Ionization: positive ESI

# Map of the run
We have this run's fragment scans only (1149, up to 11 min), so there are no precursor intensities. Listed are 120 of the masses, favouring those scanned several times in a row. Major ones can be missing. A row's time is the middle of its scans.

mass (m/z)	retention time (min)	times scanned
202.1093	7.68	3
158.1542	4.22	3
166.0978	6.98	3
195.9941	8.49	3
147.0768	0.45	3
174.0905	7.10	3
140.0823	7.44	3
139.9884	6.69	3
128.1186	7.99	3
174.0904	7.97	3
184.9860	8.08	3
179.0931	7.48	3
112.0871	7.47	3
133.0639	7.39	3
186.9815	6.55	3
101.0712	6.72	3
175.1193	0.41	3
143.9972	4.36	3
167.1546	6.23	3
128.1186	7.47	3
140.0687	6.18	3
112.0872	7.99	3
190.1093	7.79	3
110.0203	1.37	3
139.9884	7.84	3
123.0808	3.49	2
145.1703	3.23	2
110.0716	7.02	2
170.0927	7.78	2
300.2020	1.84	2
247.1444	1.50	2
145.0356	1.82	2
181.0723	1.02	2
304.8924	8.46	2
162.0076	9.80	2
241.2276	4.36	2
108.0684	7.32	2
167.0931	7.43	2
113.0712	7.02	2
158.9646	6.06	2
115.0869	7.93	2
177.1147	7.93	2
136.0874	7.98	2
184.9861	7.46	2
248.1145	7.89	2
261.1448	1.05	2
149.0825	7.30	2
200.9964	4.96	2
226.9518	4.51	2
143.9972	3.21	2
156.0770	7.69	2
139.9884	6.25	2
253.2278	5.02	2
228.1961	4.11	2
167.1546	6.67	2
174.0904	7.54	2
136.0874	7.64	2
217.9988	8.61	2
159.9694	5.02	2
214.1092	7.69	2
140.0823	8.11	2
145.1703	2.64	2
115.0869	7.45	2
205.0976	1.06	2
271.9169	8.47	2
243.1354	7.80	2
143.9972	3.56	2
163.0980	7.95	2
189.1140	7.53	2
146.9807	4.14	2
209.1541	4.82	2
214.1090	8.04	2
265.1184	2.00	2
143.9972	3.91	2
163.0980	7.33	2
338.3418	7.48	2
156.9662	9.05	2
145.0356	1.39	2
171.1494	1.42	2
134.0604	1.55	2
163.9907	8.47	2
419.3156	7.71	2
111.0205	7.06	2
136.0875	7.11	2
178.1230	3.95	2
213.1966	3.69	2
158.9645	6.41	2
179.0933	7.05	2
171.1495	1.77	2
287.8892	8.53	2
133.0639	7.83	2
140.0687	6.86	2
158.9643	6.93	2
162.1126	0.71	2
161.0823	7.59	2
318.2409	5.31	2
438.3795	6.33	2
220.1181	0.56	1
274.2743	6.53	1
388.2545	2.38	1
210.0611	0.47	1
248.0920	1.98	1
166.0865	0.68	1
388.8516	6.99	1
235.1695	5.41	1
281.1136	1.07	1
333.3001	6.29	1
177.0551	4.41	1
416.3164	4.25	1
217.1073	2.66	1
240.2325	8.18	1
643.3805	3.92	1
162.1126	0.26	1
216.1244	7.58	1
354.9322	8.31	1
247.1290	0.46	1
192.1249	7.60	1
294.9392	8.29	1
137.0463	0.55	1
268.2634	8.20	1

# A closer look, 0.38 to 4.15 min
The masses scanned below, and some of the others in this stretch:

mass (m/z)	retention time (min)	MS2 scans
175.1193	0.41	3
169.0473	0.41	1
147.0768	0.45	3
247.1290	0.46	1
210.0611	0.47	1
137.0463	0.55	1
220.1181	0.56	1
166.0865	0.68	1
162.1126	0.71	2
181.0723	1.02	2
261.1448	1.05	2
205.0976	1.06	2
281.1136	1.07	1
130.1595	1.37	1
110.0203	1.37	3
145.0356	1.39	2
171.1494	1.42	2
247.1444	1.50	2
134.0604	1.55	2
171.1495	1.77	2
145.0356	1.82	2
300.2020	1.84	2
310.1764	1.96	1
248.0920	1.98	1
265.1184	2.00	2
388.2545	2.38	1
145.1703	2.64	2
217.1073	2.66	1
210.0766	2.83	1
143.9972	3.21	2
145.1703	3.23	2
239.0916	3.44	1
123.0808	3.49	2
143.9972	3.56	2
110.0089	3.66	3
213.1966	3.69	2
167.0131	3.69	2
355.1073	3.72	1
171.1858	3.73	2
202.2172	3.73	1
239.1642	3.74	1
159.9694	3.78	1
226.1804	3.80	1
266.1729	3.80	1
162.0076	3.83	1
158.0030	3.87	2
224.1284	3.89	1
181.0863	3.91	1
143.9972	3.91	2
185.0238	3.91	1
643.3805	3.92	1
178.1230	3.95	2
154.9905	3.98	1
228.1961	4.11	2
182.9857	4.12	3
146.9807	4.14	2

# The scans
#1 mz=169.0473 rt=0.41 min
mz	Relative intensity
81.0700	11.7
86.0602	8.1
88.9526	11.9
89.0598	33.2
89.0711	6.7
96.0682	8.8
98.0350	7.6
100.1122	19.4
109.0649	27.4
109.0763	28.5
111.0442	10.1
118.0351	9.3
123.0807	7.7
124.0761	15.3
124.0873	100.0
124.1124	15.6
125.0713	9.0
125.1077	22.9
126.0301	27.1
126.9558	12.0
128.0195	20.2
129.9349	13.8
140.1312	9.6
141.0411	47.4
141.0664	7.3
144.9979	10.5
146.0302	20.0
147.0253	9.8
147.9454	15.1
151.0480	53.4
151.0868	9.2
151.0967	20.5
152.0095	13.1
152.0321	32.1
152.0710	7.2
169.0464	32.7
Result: Best ion formula, uncertain: C6H10NaO4+. The call may need more than this one scan.

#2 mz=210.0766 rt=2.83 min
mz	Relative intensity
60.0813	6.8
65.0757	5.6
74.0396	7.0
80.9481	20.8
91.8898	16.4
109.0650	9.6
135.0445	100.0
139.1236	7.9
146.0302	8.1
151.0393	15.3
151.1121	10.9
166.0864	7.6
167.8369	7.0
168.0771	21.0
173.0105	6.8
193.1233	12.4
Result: Candidate ion formulas, none certain: C10H12NO4+ 0.58. If right, neutral C10H11NO4, [M+H]+. If C10H12NO4+: fragments: 166.0864 C9H12NO2+, 151.0393 C8H7O3+, 135.0445 C8H7O2+, 109.0650 C7H9O+. Neutral losses: C2H5NO2 to 135.0445.

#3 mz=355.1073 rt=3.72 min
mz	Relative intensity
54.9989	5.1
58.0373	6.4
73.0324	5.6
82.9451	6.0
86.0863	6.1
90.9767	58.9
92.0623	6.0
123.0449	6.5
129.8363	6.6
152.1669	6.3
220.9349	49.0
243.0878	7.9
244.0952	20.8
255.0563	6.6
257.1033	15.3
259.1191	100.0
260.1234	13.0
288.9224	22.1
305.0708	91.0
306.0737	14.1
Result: C14H19N4O5S+; most likely C14H18N4O5S as [M+H]+. No structure assigned. This scan alone may not settle the call.
Peak assignments:
- 305.0708 C13H13N4O3S+
- 259.1191 C13H15N4O2+ (CH4O3S lost)
- 257.1033 C13H13N4O2+
- 244.0952 C12H12N4O2+•
- 243.0878 C12H11N4O2+
- 123.0449 C7H7O2+

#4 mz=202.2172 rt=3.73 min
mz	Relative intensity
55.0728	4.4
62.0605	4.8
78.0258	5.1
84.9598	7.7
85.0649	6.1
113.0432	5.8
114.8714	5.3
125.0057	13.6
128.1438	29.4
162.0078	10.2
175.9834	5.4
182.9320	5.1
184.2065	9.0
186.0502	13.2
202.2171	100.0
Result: Ion formula C12H28NO+; adduct and structure open. This scan alone may not settle the call.

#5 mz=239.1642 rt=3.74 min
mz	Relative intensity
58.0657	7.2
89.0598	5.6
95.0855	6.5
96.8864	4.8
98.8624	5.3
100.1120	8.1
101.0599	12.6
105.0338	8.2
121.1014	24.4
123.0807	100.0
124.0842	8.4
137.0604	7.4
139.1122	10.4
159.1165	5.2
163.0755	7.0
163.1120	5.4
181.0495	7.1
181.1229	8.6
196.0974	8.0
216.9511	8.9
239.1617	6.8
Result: C14H23O3+; most likely C14H22O3 as [M+H]+. No structure assigned.
Chance of each structure for C14H22O3 [M+H]+:
- 2-[(3S,4R)-4-methyl-2-oxo-3-(3-oxobutyl)cyclohexyl]propanal, CC(=O)CCC1C(=O)C(C(C)C=O)CCC1C, p=0.11
- CC(=O)CC=C=C1C(C)(C)CC(O)CC1(C)O, p=0.03
- other, p=0.86
Peak assignments:
- 181.1229 C11H17O2+ (C3H6O lost)
- 163.1120 C11H15O+ (C3H8O2 lost)
- 159.1165 C12H15+
- 139.1122 C9H15O+
- 137.0604 C8H9O2+
- 123.0807 C8H11O+
- 121.1014 C9H13+
- 105.0338 C7H5O+
- 101.0599 C5H9O2+
- 95.0855 C7H11+

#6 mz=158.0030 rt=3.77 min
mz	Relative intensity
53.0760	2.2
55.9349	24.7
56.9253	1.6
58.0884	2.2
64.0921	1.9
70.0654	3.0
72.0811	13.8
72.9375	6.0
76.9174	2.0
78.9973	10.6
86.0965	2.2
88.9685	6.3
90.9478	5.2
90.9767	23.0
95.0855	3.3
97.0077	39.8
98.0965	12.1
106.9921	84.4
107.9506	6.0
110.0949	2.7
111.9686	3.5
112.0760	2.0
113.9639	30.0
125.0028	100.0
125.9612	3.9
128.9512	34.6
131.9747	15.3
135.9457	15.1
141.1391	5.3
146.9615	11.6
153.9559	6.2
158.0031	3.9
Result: Likely inorganic or metal-containing ion. This scan alone may not settle the call.

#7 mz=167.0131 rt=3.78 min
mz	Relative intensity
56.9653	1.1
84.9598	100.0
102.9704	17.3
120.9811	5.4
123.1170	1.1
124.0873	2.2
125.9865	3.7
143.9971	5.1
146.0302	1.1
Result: Likely inorganic or metal-containing ion.

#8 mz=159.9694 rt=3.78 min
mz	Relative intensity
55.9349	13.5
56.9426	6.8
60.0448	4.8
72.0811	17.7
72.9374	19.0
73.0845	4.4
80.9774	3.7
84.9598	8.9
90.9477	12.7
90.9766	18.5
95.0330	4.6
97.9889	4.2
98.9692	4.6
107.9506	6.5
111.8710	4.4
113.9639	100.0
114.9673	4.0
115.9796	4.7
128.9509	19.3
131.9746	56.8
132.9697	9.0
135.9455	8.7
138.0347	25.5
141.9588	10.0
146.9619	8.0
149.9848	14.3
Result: Likely inorganic or metal-containing ion.

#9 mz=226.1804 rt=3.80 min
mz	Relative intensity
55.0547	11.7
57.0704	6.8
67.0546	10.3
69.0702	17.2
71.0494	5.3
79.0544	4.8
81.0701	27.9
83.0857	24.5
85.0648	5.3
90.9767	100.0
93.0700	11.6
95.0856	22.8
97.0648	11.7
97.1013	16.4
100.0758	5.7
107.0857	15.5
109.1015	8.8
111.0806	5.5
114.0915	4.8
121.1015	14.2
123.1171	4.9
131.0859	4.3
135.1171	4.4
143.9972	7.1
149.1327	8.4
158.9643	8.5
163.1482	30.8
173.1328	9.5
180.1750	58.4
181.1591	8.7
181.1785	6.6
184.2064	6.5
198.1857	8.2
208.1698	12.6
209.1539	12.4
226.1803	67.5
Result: Best ion formula, uncertain: C13H24NO2+.
Peak assignments:
- 226.1803 C13H24NO2+ (precursor)
- 209.1539 C13H21O2+ (NH3 lost)
- 208.1698 C13H22NO+ (H2O lost)
- 198.1857 C12H24NO+ (CO lost)
- 181.1591 C12H21O+ (CH3NO lost)
- 180.1750 C12H22N+ (CH2O2 lost)
- 173.1328 C13H17+ (2 H2O + NH3 lost)
- 163.1482 C12H19+ (CH5NO2 lost)
- 149.1327 C11H17+ (C2H7NO2 lost)
- 135.1171 C10H15+ (C3H9NO2 lost)
- 131.0859 C10H11+
- 123.1171 C9H15+
- 121.1015 C9H13+
- 114.0915 C6H12NO+
- 111.0806 C7H11O+
- 109.1015 C8H13+
- 107.0857 C8H11+
- 100.0758 C5H10NO+
- 97.1013 C7H13+
- 97.0648 C6H9O+
- 95.0856 C7H11+
- 93.0700 C7H9+
- 85.0648 C5H9O+
- 83.0857 C6H11+
- 81.0701 C6H9+
- 79.0544 C6H7+
- 71.0494 C4H7O+
- 69.0702 C5H9+
- 67.0546 C5H7+
- 57.0704 C4H9+
- 55.0547 C4H7+

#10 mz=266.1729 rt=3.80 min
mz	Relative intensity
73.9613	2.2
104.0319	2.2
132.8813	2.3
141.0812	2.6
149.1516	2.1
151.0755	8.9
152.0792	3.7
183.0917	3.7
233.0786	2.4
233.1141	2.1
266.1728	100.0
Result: Best ion formula, uncertain: C13H25NNaO3+. This ion alone may not settle the call.

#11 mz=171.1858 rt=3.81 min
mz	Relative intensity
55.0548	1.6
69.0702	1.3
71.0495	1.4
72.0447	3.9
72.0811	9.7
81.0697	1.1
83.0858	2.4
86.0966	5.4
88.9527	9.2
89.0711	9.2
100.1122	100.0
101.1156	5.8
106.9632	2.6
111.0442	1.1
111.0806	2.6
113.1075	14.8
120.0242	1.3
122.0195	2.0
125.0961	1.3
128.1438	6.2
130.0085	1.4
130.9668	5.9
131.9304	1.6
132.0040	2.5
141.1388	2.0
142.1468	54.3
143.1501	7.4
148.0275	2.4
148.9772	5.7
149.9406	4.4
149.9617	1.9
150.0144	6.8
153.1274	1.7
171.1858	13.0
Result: C10H23N2+; most likely C10H22N2 as [M+H]+. No structure assigned.
Chance of each structure for C10H22N2 [M+H]+:
- N,N,N',N'-tetraethylethene-1,2-diamine, CCN(C=CN(CC)CC)CC, p=0.17
- other, p=0.83
Peak assignments:
- 171.1858 C10H23N2+ (precursor)
- 128.1438 C8H18N+ (C2H5N lost)
- 113.1075 C6H13N2+ (C4H10 lost)
- 100.1122 C6H14N+ (C4H9N lost)
- 86.0966 C5H12N+ (C5H11N lost)
- 72.0811 C4H10N+ (C6H13N lost)

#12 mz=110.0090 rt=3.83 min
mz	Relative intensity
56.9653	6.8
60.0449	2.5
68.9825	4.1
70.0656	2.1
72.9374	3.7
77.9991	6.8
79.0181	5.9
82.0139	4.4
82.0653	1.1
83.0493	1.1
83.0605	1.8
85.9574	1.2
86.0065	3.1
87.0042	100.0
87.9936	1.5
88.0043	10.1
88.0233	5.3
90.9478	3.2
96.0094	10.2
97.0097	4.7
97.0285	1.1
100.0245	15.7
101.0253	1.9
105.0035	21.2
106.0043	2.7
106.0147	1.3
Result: Likely magnesium adduct ion: MgC3H4NO2+.

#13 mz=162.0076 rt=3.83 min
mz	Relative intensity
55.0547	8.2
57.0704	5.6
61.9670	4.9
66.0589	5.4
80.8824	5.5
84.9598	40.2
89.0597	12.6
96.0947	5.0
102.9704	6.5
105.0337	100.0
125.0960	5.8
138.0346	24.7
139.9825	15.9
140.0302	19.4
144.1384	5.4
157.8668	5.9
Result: Not annotated.

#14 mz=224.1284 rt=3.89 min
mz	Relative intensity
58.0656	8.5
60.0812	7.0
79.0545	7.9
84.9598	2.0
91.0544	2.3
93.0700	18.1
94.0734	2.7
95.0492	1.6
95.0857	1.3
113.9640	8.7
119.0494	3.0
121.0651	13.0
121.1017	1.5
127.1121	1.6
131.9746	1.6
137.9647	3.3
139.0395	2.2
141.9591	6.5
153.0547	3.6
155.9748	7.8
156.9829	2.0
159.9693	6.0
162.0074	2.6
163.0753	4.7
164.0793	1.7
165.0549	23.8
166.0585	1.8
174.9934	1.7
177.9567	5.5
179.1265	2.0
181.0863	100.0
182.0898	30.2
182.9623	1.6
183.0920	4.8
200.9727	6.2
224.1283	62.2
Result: Best ion formula, uncertain: C12H18NO3+.
Peak assignments:
- 224.1283 C12H18NO3+ (precursor)
- 181.0863 C10H13O3+ (C2H5N lost)
- 165.0549 C9H9O3+ (C3H9N lost)
- 163.0753 C10H11O2+ (C2H7NO lost)
- 121.0651 C8H9O+
- 93.0700 C7H9+
- 79.0545 C6H7+
- 60.0812 C3H10N+
- 58.0656 C3H8N+

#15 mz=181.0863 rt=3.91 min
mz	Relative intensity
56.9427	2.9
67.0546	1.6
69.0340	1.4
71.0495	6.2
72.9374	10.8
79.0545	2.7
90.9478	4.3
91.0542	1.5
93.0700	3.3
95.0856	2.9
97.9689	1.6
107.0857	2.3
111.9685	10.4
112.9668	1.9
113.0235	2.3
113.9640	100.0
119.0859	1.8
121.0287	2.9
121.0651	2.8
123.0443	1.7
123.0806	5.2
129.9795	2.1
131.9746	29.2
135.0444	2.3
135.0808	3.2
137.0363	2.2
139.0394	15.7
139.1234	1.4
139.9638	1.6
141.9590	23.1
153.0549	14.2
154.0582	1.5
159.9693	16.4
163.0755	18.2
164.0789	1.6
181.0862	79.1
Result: Best ion formula, uncertain: C10H13O3+. Much of the strong signal is not assigned to this ion.

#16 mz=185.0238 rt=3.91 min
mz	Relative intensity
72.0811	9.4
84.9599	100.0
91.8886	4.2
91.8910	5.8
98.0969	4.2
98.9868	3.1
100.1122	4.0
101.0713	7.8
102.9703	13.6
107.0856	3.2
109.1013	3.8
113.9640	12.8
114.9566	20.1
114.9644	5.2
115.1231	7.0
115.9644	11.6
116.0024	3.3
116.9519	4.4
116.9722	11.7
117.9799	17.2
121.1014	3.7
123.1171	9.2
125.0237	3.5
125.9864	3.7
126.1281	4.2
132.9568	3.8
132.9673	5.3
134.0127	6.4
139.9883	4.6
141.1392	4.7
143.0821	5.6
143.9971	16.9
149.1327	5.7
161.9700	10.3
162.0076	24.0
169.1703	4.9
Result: Likely inorganic or metal-containing ion.

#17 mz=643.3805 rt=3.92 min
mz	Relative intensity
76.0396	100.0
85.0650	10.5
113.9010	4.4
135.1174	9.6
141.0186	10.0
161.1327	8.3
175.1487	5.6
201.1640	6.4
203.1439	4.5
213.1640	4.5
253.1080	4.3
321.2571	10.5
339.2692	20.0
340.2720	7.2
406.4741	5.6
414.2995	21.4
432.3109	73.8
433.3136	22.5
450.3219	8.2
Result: [M+NH4]+ of C32H51NO11; a weak lead is Glycochenodeoxycholic acid 3-glucuronide, CC(CCC(=O)NCC(=O)O)C1CCC2C3C(O)CC4CC(OC5OC(C(=O)O)C(O)C(O)C5O)CCC4(C)C3CCC12C or something close to it.
Chance of each structure for C32H51NO11 [M+NH4]+:
- Glycochenodeoxycholic acid 3-glucuronide, CC(CCC(=O)NCC(=O)O)C1CCC2C3C(O)CC4CC(OC5OC(C(=O)O)C(O)C(O)C5O)CCC4(C)C3CCC12C, p=0.33
- other, p=0.67
Peak assignments:
- 450.3219 C26H44NO5+
- 432.3109 C26H42NO4+
- 339.2692 C24H35O+
- 253.1080 C13H17O5+
- 213.1640 C16H21+
- 203.1439 C14H19O+
- 201.1640 C15H21+
- 175.1487 C13H19+
- 161.1327 C12H17+
- 141.0186 C6H5O4+
- 135.1174 C10H15+
- 85.0650 C5H9O+
- 76.0396 C2H6NO2+

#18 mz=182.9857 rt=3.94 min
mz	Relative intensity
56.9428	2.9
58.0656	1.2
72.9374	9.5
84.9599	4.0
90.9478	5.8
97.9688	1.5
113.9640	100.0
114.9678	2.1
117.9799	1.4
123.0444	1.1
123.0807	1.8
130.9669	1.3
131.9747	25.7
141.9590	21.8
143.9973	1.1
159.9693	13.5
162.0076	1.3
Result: Likely inorganic or metal-containing ion.

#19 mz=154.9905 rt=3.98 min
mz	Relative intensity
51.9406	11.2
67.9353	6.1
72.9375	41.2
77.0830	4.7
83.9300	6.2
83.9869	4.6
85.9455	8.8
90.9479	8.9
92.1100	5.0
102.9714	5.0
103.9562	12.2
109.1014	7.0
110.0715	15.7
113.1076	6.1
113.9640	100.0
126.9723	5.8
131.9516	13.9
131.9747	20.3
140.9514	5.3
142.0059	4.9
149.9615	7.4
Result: Likely inorganic or metal-containing ion.

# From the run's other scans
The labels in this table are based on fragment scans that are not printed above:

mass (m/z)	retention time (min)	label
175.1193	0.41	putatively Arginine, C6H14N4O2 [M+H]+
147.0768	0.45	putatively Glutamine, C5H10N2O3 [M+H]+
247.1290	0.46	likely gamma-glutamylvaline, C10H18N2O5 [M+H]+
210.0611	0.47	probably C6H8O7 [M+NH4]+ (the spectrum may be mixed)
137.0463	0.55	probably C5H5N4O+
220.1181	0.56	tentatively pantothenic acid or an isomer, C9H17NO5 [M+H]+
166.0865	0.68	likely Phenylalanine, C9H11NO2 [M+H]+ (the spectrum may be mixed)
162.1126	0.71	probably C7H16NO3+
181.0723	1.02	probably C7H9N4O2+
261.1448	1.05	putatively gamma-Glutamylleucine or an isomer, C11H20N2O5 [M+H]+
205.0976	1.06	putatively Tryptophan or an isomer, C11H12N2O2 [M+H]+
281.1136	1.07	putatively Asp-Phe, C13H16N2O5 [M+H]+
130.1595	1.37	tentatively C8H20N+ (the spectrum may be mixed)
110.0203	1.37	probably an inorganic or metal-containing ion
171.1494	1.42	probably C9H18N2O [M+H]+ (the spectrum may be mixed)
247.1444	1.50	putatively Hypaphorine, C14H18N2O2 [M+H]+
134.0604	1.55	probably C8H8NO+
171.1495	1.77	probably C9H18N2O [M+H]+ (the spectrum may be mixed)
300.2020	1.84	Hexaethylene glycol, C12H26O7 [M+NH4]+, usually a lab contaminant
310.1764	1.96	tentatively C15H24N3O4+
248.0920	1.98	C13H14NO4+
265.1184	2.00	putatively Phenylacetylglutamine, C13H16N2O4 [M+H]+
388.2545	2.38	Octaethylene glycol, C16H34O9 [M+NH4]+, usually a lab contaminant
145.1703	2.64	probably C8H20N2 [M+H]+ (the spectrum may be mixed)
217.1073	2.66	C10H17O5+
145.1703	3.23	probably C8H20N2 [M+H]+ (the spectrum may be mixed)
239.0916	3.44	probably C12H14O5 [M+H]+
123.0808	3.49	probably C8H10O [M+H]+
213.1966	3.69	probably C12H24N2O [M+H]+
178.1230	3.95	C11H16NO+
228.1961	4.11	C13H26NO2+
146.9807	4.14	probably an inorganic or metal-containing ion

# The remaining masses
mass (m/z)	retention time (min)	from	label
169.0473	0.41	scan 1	tentatively C6H10NaO4+
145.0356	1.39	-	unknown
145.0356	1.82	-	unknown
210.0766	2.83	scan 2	unknown
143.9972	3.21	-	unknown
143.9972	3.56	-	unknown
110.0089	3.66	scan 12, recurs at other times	probably a magnesium adduct ion (perhaps background, or a peak's tail)
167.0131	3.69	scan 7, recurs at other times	probably an inorganic or metal-containing ion (perhaps background, or a peak's tail)
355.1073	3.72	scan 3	probably C14H18N4O5S [M+H]+
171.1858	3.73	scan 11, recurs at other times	probably C10H22N2 [M+H]+ (perhaps background, or a peak's tail)
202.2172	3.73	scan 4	probably C12H28NO+
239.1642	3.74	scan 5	probably C14H22O3 [M+H]+
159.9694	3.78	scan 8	probably an inorganic or metal-containing ion
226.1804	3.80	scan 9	tentatively C13H24NO2+
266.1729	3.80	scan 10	tentatively C13H25NNaO3+
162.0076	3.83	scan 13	unknown
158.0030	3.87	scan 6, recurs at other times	probably an inorganic or metal-containing ion (perhaps background, or a peak's tail)
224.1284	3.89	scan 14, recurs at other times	tentatively C12H18NO3+ (perhaps background, or a peak's tail)
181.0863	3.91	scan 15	tentatively C10H13O3+ (the spectrum may be mixed)
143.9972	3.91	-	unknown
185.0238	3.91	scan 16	probably an inorganic or metal-containing ion
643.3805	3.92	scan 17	tentatively Glycochenodeoxycholic acid 3-glucuronide or an isomer, C32H51NO11 [M+NH4]+
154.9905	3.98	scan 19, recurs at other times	probably an inorganic or metal-containing ion (perhaps background, or a peak's tail)
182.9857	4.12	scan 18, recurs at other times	probably an inorganic or metal-containing ion (perhaps background, or a peak's tail)